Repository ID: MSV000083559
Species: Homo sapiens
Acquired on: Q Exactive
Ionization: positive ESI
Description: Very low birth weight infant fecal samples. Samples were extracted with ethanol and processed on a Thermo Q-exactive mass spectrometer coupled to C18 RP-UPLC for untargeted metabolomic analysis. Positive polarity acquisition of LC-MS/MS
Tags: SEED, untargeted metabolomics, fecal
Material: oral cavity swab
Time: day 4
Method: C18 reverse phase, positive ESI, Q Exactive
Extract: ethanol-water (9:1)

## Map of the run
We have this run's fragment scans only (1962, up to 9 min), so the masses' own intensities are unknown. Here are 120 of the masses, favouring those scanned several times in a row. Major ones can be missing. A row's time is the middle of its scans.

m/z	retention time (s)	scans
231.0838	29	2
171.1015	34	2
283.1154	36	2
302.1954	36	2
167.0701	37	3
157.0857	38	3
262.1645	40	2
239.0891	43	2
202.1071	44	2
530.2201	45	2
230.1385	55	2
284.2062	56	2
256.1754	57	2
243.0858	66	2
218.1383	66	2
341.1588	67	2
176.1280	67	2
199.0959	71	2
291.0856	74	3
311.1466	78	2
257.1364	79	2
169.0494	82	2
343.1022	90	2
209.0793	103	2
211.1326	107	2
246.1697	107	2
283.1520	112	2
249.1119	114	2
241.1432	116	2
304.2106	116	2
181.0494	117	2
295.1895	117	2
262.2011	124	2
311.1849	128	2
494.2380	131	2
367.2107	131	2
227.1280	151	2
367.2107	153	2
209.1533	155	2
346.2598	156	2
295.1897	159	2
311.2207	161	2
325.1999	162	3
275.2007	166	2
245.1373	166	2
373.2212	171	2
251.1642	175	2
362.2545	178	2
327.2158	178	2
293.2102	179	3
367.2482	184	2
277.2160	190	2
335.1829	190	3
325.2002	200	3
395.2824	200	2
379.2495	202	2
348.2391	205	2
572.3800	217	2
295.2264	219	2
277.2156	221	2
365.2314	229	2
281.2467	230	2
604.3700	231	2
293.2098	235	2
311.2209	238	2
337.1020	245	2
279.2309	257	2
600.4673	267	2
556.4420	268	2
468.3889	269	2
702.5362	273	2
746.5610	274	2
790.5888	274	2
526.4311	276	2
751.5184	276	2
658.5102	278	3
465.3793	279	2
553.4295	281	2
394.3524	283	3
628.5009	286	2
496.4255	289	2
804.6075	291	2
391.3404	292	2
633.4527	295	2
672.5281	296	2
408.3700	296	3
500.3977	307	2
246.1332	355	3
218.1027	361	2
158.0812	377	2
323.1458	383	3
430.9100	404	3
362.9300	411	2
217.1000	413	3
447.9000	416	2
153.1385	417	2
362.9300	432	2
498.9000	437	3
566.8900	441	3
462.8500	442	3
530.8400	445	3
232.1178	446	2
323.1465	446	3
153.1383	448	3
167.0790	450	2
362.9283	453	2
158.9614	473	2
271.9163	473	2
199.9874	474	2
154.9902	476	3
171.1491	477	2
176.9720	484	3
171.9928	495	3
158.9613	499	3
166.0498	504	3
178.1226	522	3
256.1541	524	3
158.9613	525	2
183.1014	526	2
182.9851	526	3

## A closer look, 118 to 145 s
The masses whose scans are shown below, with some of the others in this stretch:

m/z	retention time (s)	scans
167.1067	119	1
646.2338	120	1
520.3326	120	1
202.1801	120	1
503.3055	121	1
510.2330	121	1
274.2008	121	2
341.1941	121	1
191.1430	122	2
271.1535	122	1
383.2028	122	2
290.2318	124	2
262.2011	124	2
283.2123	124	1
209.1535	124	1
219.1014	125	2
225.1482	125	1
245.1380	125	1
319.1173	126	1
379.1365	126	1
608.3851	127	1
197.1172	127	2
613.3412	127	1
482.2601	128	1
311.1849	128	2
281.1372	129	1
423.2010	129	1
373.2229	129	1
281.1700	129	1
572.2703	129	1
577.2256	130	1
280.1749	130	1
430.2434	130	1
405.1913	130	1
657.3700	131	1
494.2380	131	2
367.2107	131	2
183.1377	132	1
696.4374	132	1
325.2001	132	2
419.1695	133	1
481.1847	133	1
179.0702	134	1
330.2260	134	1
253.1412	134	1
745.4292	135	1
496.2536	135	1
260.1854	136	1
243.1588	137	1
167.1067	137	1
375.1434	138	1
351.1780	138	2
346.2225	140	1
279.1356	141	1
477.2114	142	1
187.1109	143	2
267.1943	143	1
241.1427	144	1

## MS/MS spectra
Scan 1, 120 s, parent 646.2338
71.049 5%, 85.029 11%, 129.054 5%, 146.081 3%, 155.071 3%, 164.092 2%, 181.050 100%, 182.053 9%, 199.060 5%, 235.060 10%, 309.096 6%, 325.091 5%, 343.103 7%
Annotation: Likely formula C28H36O16 ([M+NH4]+, ion C28H40NO16+). Likely class: Tannins.
Peaks: 71.049 = C4H7O+ | 85.029 = C4H5O2+ | 129.054 = C6H9O3+ | 181.050 = C9H9O4+ | 199.060 = C9H11O5+ | 235.060 = C12H11O5+ | 309.096 = C15H17O7+ | 325.091 = C15H17O8+ | 343.103 = C15H19O9+

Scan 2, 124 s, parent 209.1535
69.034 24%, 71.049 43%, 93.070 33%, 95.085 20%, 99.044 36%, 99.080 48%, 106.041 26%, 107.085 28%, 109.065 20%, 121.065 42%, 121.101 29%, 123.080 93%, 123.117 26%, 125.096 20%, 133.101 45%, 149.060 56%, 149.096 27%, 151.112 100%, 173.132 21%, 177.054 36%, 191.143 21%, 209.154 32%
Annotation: Likely formula C13H20O2 ([M+H]+, ion C13H21O2+).
Ranked candidates for C13H20O2 [M+H]+: CC(=O)C=CC12OC1(C)CCCC2(C)C (0.12) | 3,5,5-trimethyl-4-(3-oxobutyl)cyclohex-2-en-1-one, CC(=O)CCC1C(C)=CC(=O)CC1(C)C (0.09) | none of these (0.79)
Peaks: 69.034 = C4H5O+ | 71.049 = C4H7O+ | 93.070 = C7H9+ | 95.085 = C7H11+ | 99.044 = C5H7O2+ | 99.080 = C6H11O+ | 106.041 = C7H6O+• | 107.085 = C8H11+ | 109.065 = C7H9O+ | 121.065 = C8H9O+ | 123.117 = C9H15+ | 133.101 = C10H13+ | 149.096 = C10H13O+ | 151.112 = C10H15O+ | 173.132 = C13H17+ | 191.143 = C13H19O+ | 209.154 = C13H21O2+ (precursor)

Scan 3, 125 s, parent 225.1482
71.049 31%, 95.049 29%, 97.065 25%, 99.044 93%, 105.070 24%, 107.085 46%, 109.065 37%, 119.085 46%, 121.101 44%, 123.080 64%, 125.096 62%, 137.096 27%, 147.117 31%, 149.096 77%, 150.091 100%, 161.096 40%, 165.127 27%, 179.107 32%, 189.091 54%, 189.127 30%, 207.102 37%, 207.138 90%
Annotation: Likely formula C13H20O3 ([M+H]+, ion C13H21O3+).
Peaks: 71.049 = C4H7O+ | 95.049 = C6H7O+ | 97.065 = C6H9O+ | 99.044 = C5H7O2+ | 105.070 = C8H9+ | 107.085 = C8H11+ | 109.065 = C7H9O+ | 119.085 = C9H11+ | 137.096 = C9H13O+ | 147.117 = C11H15+ | 149.096 = C10H13O+ | 161.096 = C11H13O+ | 165.127 = C11H17O+ | 179.107 = C11H15O2+ | 189.127 = C13H17O+ | 207.138 = C13H19O2+

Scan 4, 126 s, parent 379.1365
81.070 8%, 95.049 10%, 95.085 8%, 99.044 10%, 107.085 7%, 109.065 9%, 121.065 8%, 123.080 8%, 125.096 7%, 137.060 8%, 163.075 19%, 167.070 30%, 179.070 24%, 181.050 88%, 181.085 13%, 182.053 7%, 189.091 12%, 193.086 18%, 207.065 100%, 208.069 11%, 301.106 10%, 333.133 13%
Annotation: Ion formula probably C19H23O8+.
Peaks: 81.070 = C6H9+ | 95.049 = C6H7O+ | 95.085 = C7H11+ | 99.044 = C5H7O2+ | 107.085 = C8H11+ | 109.065 = C7H9O+ | 121.065 = C8H9O+ | 137.060 = C8H9O2+ | 163.075 = C10H11O2+ | 167.070 = C9H11O3+ | 179.070 = C10H11O3+ | 181.050 = C9H9O4+ | 181.085 = C10H13O3+ | 189.091 = C12H13O2+ | 193.086 = C11H13O3+ | 207.065 = C11H11O4+ | 301.106 = C17H17O5+ | 333.133 = C18H21O6+

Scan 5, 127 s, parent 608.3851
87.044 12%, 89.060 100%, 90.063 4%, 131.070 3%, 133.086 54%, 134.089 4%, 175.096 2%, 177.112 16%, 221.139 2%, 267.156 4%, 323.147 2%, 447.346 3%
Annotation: Tentative: HO-PEG13-OH (C26H54O14, [M+NH4]+), OCCOCCOCCOCCOCCOCCOCCOCCOCCOCCOCCOCCOCCO, or a close isomer.
Peaks: 87.044 = C4H7O2+ | 89.060 = C4H9O2+ | 133.086 = C6H13O3+ | 177.112 = C8H17O4+ | 221.139 = C10H21O5+

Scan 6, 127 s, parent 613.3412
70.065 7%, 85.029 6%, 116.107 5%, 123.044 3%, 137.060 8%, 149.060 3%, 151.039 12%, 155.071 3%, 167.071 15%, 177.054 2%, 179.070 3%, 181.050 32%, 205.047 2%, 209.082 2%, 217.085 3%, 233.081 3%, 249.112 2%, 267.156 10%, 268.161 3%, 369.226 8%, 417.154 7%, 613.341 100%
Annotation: Appears at about the same time as scan 5, and the two masses fit one molecule, C26H54O14, as [M+NH4]+ there and [M+Na]+ here. Going by this scan only: Fragments with one fitting formula: 155.071 C8H11O3+, 85.029 C4H5O2+, 70.065 C4H8N+. Possible markers: 70.065 (proline immonium). No confident formula. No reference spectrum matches.

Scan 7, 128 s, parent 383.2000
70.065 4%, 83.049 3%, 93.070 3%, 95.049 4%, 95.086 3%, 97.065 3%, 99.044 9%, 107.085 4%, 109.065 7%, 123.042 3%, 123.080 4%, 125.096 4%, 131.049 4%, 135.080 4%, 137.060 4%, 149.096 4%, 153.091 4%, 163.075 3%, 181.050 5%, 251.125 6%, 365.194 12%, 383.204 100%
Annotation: Fragments with one fitting formula: 107.085 C8H11+, 95.086 C7H11+, 93.070 C7H9+, 70.065 C4H8N+. Possible markers: 70.065 (proline immonium). No confident formula. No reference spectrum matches.

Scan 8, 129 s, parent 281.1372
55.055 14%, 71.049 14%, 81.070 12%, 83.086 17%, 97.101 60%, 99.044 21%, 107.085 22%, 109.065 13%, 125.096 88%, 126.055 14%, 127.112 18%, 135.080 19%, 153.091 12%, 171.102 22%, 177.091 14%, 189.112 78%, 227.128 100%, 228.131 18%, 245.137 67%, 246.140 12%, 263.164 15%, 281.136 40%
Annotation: Likely formula C15H20O5 ([M+H]+, ion C15H21O5+).
Ranked candidates for C15H20O5 [M+H]+: Phaseic acid, CC(C=CC1(O)C2(C)COC1(C)CC(=O)C2)=CC(=O)O (0.17) | none of these (0.83)
Peaks: 55.055 = C4H7+ | 71.049 = C4H7O+ | 81.070 = C6H9+ | 83.086 = C6H11+ | 97.101 = C7H13+ | 99.044 = C5H7O2+ | 107.085 = C8H11+ | 109.065 = C7H9O+ | 127.112 = C8H15O+ | 153.091 = C9H13O2+ | 171.102 = C9H15O3+ | 177.091 = C11H13O2+ | 189.112 = C9H17O4+ | 227.128 = C12H19O4+ | 281.136 = C15H21O5+ (precursor)

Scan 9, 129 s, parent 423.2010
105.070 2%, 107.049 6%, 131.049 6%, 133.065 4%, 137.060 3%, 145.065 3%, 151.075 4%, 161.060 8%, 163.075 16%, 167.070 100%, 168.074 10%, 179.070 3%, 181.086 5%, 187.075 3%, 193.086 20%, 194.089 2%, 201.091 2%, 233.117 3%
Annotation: [M+H]+ of C22H30O8; best candidate, uncertain: 5,5'-Dimethoxysecoisolariciresinol, COc1cc(CC(CO)C(CO)Cc2cc(OC)c(O)c(OC)c2)cc(OC)c1O.
Ranked candidates for C22H30O8 [M+H]+: 5,5'-Dimethoxysecoisolariciresinol, COc1cc(CC(CO)C(CO)Cc2cc(OC)c(O)c(OC)c2)cc(OC)c1O (0.56) | COc1cc(CC(O)C(O)CC(O)CCc2cc(OC)c(O)c(OC)c2)ccc1O (0.04) | none of these (0.40)
Peaks: 107.049 = C7H7O+ | 131.049 = C9H7O+ | 133.065 = C9H9O+ | 151.075 = C9H11O2+ | 161.060 = C10H9O2+ | 163.075 = C10H11O2+ | 167.070 = C9H11O3+ | 181.086 = C10H13O3+ | 193.086 = C11H13O3+

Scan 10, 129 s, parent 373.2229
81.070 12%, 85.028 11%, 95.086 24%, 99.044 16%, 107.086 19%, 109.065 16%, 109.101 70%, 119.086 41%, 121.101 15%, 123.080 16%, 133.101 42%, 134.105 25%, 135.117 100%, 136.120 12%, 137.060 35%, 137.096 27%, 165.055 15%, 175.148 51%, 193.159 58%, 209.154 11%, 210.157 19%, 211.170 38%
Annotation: Likely formula C19H32O7 ([M+H]+, ion C19H33O7+).
Ranked candidates for C19H32O7 [M+H]+: CC1=CC(=O)CC(C)(C)C1CCC(C)OC1OC(CO)C(O)C(O)C1O (0.12) | none of these (0.88)
Peaks: 81.070 = C6H9+ | 85.028 = C4H5O2+ | 95.086 = C7H11+ | 99.044 = C5H7O2+ | 107.086 = C8H11+ | 109.065 = C7H9O+ | 109.101 = C8H13+ | 119.086 = C9H11+ | 133.101 = C10H13+ | 135.117 = C10H15+ | 137.060 = C8H9O2+ | 137.096 = C9H13O+ | 165.055 = C9H9O3+ | 175.148 = C13H19+ | 193.159 = C13H21O+ | 209.154 = C13H21O2+ | 211.170 = C13H23O2+

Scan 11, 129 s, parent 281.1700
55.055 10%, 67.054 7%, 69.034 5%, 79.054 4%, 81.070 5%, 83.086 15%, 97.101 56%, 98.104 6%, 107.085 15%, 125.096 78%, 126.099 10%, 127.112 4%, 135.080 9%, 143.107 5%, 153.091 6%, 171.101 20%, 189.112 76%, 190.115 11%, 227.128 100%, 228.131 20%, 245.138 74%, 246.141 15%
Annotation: Ion formula probably C14H26NaO4+. This spectrum alone may not be enough to confirm it.
Peaks: 55.055 = C4H7+ | 67.054 = C5H7+ | 69.034 = C4H5O+ | 79.054 = C6H7+ | 81.070 = C6H9+ | 83.086 = C6H11+ | 97.101 = C7H13+ | 107.085 = C8H11+ | 127.112 = C8H15O+ | 143.107 = C8H15O2+ | 153.091 = C9H13O2+ | 171.101 = C9H15O3+ | 189.112 = C9H17O4+

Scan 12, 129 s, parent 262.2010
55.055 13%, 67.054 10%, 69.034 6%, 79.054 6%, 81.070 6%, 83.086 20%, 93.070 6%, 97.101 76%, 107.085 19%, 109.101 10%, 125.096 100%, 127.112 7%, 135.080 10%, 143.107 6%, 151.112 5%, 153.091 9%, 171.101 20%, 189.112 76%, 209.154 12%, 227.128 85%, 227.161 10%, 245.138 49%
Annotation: Ion formula probably C13H28NO4+.
Peaks: 55.055 = C4H7+ | 67.054 = C5H7+ | 69.034 = C4H5O+ | 79.054 = C6H7+ | 81.070 = C6H9+ | 83.086 = C6H11+ | 93.070 = C7H9+ | 97.101 = C7H13+ | 107.085 = C8H11+ | 109.101 = C8H13+ | 127.112 = C8H15O+ | 143.107 = C8H15O2+ | 151.112 = C10H15O+ | 189.112 = C9H17O4+ | 209.154 = C13H21O2+

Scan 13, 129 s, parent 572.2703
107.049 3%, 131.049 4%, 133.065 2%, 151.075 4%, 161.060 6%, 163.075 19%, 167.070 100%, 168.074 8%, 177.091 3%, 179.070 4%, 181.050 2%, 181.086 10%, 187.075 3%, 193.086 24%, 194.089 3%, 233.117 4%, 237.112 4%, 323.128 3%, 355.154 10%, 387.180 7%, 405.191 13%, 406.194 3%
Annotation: [M+NH4]+ of C27H38O12; a weak lead is Ssioriside, COc1cc(CC(CO)C(COC2OCC(O)C(O)C2O)Cc2cc(OC)c(O)c(OC)c2)cc(OC)c1O or something close to it.
Peaks: 131.049 = C9H7O+ | 161.060 = C10H9O2+ | 163.075 = C10H11O2+ | 167.070 = C9H11O3+ | 179.070 = C10H11O3+ | 181.086 = C10H13O3+ | 193.086 = C11H13O3+ | 405.191 = C22H29O7+

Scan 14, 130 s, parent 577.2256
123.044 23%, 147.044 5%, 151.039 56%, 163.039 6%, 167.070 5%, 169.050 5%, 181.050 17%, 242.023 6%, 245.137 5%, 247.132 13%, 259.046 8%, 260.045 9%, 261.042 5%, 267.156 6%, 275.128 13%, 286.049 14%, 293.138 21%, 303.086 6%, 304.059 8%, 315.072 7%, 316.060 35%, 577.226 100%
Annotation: Elutes with scan 13, and together they fit one molecule, C27H38O12, as [M+NH4]+ there and [M+Na]+ here. The ion is then C27H38NaO12+.
Ranked candidates for C27H38O12 [M+Na]+: Ssioriside, COc1cc(CC(CO)C(COC2OCC(O)C(O)C2O)Cc2cc(OC)c(O)c(OC)c2)cc(OC)c1O (0.34) | none of these (0.66)
Peaks: 123.044 = C7H7O2+ | 147.044 = C9H7O2+ | 151.039 = C8H7O3+ | 163.039 = C9H7O3+ | 167.070 = C9H11O3+ | 169.050 = C8H9O4+ | 181.050 = C9H9O4+ | 247.132 = C15H19O3+ | 259.046 = C10H11O8+ | 267.156 = C13H24NaO4+ | 275.128 = C16H19O4+ | 304.059 = C15H12O7+• | 315.072 = C13H15O9+ | 577.226 = C27H38NaO12+ (precursor)

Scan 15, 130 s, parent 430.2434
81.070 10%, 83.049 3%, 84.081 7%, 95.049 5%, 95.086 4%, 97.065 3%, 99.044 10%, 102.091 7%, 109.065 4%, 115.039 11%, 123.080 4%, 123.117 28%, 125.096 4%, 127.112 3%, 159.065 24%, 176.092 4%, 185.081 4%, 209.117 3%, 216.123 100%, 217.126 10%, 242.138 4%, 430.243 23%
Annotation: [M+H]+ of C21H35NO8, probably COC(=O)CCC(=O)OCCN1C(C)(C)CC(OC(=O)CCC(=O)OC)CC1(C)C.
Ranked candidates for C21H35NO8 [M+H]+: COC(=O)CCC(=O)OCCN1C(C)(C)CC(OC(=O)CCC(=O)OC)CC1(C)C (0.75) | none of these (0.25)
Peaks: 81.070 = C6H9+ | 84.081 = C5H10N+ tetrahydropyridinium (piperidine type) | 95.049 = C6H7O+ | 99.044 = C5H7O2+ | 102.091 = C5H12NO+ | 109.065 = C7H9O+ | 115.039 = C5H7O3+ (*C(=O)CCC(=O)OC) | 123.117 = C9H15+ | 159.065 = C7H11O4+ (*CCOC(=O)CCC(=O)OC) | 216.123 = C10H18NO4+ | 430.243 = C21H36NO8+ (precursor)

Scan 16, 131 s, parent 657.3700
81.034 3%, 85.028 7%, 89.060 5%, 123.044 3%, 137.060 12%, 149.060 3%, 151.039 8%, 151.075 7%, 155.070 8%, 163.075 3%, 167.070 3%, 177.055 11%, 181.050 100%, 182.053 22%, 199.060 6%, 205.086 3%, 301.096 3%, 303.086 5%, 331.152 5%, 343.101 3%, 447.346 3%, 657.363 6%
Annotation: [M+Na]+ of C28H58O15, probably HO-PEG14-OH, OCCOCCOCCOCCOCCOCCOCCOCCOCCOCCOCCOCCOCCOCCO. This scan alone may not settle the call.
Ranked candidates for C28H58O15 [M+Na]+: HO-PEG14-OH, OCCOCCOCCOCCOCCOCCOCCOCCOCCOCCOCCOCCOCCOCCO (0.70) | none of these (0.30)
Peaks: 85.028 = C4H5O2+ | 89.060 = C4H9O2+ (*CCOCCO) | 137.060 = C8H9O2+ | 151.039 = C8H7O3+ | 151.075 = C9H11O2+ | 155.070 = C8H11O3+ | 177.055 = C10H9O3+ | 181.050 = C9H9O4+ | 199.060 = C9H11O5+ | 303.086 = C16H15O6+ | 657.363 = C28H58NaO15+ (precursor)

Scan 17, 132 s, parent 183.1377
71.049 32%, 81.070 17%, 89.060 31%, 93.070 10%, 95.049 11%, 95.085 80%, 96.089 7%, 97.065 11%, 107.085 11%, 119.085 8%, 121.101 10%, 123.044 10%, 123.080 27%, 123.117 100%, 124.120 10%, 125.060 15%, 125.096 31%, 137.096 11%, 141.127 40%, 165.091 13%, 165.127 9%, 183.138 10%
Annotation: Likely formula C11H18O2 ([M+H]+, ion C11H19O2+).
Ranked candidates for C11H18O2 [M+H]+: 6-(3-hexenyl)tetrahydro-2H-pyran-2-one, CCC=CCCC1CCCC(=O)O1 (0.11) | none of these (0.89)
Peaks: 71.049 = C4H7O+ | 81.070 = C6H9+ | 93.070 = C7H9+ | 95.049 = C6H7O+ | 95.085 = C7H11+ | 97.065 = C6H9O+ | 107.085 = C8H11+ | 119.085 = C9H11+ | 123.117 = C9H15+ | 125.060 = C7H9O2+ | 137.096 = C9H13O+ | 141.127 = C9H17O+ | 165.127 = C11H17O+ | 183.138 = C11H19O2+ (precursor)

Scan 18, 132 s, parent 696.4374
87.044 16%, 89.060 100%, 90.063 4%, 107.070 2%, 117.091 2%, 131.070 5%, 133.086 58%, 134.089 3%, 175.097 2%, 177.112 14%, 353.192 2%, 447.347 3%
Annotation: [M+NH4]+ of C30H62O16, probably HO-PEG15-OH, OCCOCCOCCOCCOCCOCCOCCOCCOCCOCCOCCOCCOCCOCCOCCO.
Ranked candidates for C30H62O16 [M+NH4]+: HO-PEG15-OH, OCCOCCOCCOCCOCCOCCOCCOCCOCCOCCOCCOCCOCCOCCOCCO (0.89) | none of these (0.11)
Peaks: 87.044 = C4H7O2+ | 89.060 = C4H9O2+ (*CCOCCO) | 131.070 = C6H11O3+ | 133.086 = C6H13O3+ (*CCOCCOCCO) | 177.112 = C8H17O4+ (*CCOCCOCCOCCO)

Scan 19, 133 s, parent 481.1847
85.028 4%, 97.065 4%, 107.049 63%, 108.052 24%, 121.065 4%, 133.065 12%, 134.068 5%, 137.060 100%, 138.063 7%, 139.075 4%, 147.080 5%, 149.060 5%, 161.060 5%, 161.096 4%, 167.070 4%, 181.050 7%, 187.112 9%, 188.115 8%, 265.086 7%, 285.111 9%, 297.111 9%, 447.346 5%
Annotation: Ion formula probably C27H29O8+.
Peaks: 107.049 = C7H7O+ | 133.065 = C9H9O+ | 137.060 = C8H9O2+ | 147.080 = C10H11O+ | 149.060 = C9H9O2+ | 161.060 = C10H9O2+ | 167.070 = C9H11O3+ | 181.050 = C9H9O4+ | 187.112 = C13H15O+ | 265.086 = C17H13O3+ | 285.111 = C17H17O4+ | 297.111 = C18H17O4+

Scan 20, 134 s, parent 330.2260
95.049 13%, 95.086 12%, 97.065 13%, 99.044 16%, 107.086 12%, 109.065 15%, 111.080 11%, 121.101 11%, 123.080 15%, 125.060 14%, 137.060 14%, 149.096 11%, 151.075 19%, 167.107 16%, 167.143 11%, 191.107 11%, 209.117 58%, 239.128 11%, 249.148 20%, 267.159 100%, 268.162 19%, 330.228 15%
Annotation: Likely formula C17H28O5 ([M+NH4]+, ion C17H32NO5+).
Ranked candidates for C17H28O5 [M+NH4]+: Arteether, CCOC1OC2OC3(C)CCC4C(C)CCC(C1C)C24OO3 (0.23) | none of these (0.77)
Peaks: 95.049 = C6H7O+ | 95.086 = C7H11+ | 97.065 = C6H9O+ | 99.044 = C5H7O2+ | 107.086 = C8H11+ | 109.065 = C7H9O+ | 111.080 = C7H11O+ | 125.060 = C7H9O2+ | 137.060 = C8H9O2+ | 149.096 = C10H13O+ | 151.075 = C9H11O2+ | 167.107 = C10H15O2+ | 167.143 = C11H19O+ | 249.148 = C15H21O3+ | 267.159 = C15H23O4+ | 330.228 = C17H32NO5+ (precursor)

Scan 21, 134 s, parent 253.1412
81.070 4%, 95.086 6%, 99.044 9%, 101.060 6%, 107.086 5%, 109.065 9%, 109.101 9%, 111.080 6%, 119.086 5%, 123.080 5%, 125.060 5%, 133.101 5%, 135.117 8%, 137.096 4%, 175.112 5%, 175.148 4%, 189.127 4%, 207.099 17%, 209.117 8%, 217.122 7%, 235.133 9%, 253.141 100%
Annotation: Neutral losses: C2H6O to 207.099. Fragments with one fitting formula: 109.101 C8H13+, 95.086 C7H11+, 81.070 C6H9+. No confident formula. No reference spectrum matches.

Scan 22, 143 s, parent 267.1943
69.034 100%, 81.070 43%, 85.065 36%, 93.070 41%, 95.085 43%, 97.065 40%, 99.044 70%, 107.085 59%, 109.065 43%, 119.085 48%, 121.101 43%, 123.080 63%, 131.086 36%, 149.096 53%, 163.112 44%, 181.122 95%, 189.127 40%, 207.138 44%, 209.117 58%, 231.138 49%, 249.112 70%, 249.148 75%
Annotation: Composition C16H27O3+; not identified further.
Peaks: 69.034 = C4H5O+ | 81.070 = C6H9+ | 85.065 = C5H9O+ | 93.070 = C7H9+ | 95.085 = C7H11+ | 97.065 = C6H9O+ | 99.044 = C5H7O2+ | 107.085 = C8H11+ | 109.065 = C7H9O+ | 119.085 = C9H11+ | 131.086 = C10H11+ | 149.096 = C10H13O+ | 163.112 = C11H15O+ | 181.122 = C11H17O2+ | 189.127 = C13H17O+ | 207.138 = C13H19O2+ | 209.117 = C12H17O3+

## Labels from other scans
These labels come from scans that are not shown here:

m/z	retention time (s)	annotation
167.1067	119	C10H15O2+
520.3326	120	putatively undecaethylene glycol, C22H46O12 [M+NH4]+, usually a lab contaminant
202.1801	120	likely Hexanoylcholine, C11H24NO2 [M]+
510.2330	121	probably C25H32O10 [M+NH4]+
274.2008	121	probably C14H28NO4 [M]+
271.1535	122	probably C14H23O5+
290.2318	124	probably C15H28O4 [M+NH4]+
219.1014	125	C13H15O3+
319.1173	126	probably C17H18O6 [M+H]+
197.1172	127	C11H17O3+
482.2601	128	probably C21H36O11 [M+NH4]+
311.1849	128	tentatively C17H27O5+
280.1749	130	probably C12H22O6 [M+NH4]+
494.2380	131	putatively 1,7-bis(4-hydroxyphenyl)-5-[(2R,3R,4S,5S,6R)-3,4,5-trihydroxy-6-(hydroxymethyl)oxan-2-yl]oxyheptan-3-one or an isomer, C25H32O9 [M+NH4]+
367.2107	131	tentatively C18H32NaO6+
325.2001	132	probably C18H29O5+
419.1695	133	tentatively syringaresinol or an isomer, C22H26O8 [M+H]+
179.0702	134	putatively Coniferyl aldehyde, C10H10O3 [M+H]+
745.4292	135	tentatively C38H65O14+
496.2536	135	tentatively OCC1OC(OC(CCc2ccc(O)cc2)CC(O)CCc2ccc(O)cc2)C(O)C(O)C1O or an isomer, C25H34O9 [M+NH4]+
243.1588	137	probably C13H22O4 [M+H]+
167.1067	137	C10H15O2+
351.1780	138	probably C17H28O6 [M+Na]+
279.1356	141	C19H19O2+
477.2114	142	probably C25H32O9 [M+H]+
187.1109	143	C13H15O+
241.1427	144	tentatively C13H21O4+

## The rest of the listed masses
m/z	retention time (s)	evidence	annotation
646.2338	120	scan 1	probably C28H36O16 [M+NH4]+
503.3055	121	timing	probably [M+H]+ of the molecule that gives 520.3326 (putatively undecaethylene glycol), usually a lab contaminant
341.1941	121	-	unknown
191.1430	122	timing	probably [M+H-H2O]+ of the molecule that gives 209.1535 (C13H20O2)
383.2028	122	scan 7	unknown
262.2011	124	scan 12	tentatively C13H28NO4+
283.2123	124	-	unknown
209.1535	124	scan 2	probably C13H20O2 [M+H]+
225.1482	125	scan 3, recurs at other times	probably C13H20O3 [M+H]+ (perhaps background, or a peak's tail)
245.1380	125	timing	probably [M+H-H2O]+ of the molecule that gives 280.1749 (C12H22O6)
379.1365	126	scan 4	tentatively C19H23O8+
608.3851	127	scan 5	tentatively HO-PEG13-OH or an isomer, C26H54O14 [M+NH4]+, usually a lab contaminant
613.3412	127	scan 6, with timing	probably [M+Na]+ of the molecule that gives 608.3851 (tentatively HO-PEG13-OH or an isomer), usually a lab contaminant
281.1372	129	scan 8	probably C15H20O5 [M+H]+
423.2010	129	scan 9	tentatively 5,5'-Dimethoxysecoisolariciresinol, C22H30O8 [M+H]+
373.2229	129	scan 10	probably C19H32O7 [M+H]+
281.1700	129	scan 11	tentatively C14H26NaO4+
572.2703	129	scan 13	tentatively Ssioriside or an isomer, C27H38O12 [M+NH4]+
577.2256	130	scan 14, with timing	probably [M+Na]+ of the molecule that gives 572.2703 (tentatively Ssioriside or an isomer)
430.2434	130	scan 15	likely COC(=O)CCC(=O)OCCN1C(C)(C)CC(OC(=O)CCC(=O)OC)CC1(C)C, C21H35NO8 [M+H]+, usually a lab contaminant
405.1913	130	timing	probably [M+H-H2O]+ of the molecule that gives 423.2010 (tentatively 5,5'-Dimethoxysecoisolariciresinol)
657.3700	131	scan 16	likely HO-PEG14-OH, C28H58O15 [M+Na]+, usually a lab contaminant
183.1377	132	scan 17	probably C11H18O2 [M+H]+
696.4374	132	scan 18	likely HO-PEG15-OH, C30H62O16 [M+NH4]+, usually a lab contaminant
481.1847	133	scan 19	tentatively C27H29O8+
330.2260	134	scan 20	probably C17H28O5 [M+NH4]+
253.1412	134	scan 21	unknown
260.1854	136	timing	probably [M+NH4]+ of the molecule that gives 243.1588 (C13H22O4)
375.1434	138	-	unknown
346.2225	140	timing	probably [M+NH4]+ of the molecule that gives 351.1780 (C17H28O6)
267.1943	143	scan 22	C16H27O3+

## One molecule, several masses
- At 120 s, 2 masses probably come from one molecule, putatively undecaethylene glycol (C22H46O12), usually a lab contaminant: 520.3326 [M+NH4]+ and 503.3055 [M+H]+.
- At 124 s, 2 masses probably come from one molecule, C13H20O2: 209.1535 [M+H]+ and 191.1430 [M+H-H2O]+.
- At 127 s, 2 masses probably come from one molecule, tentatively HO-PEG13-OH or an isomer (C26H54O14), usually a lab contaminant: 608.3851 [M+NH4]+ and 613.3412 [M+Na]+.
- At 129 s, 2 masses probably come from one molecule, tentatively 5,5'-Dimethoxysecoisolariciresinol (C22H30O8): 423.2010 [M+H]+ and 405.1913 [M+H-H2O]+.
- At 129 s, 2 masses probably come from one molecule, tentatively Ssioriside or an isomer (C27H38O12): 572.2703 [M+NH4]+ and 577.2256 [M+Na]+.
- At 130 s, 2 masses probably come from one molecule, C12H22O6: 280.1749 [M+NH4]+ and 245.1380 [M+H-H2O]+.
- At 137 s, 2 masses probably come from one molecule, C13H22O4: 243.1588 [M+H]+ and 260.1854 [M+NH4]+.
- At 138 s, 2 masses probably come from one molecule, C17H28O6: 351.1780 [M+Na]+ and 346.2225 [M+NH4]+.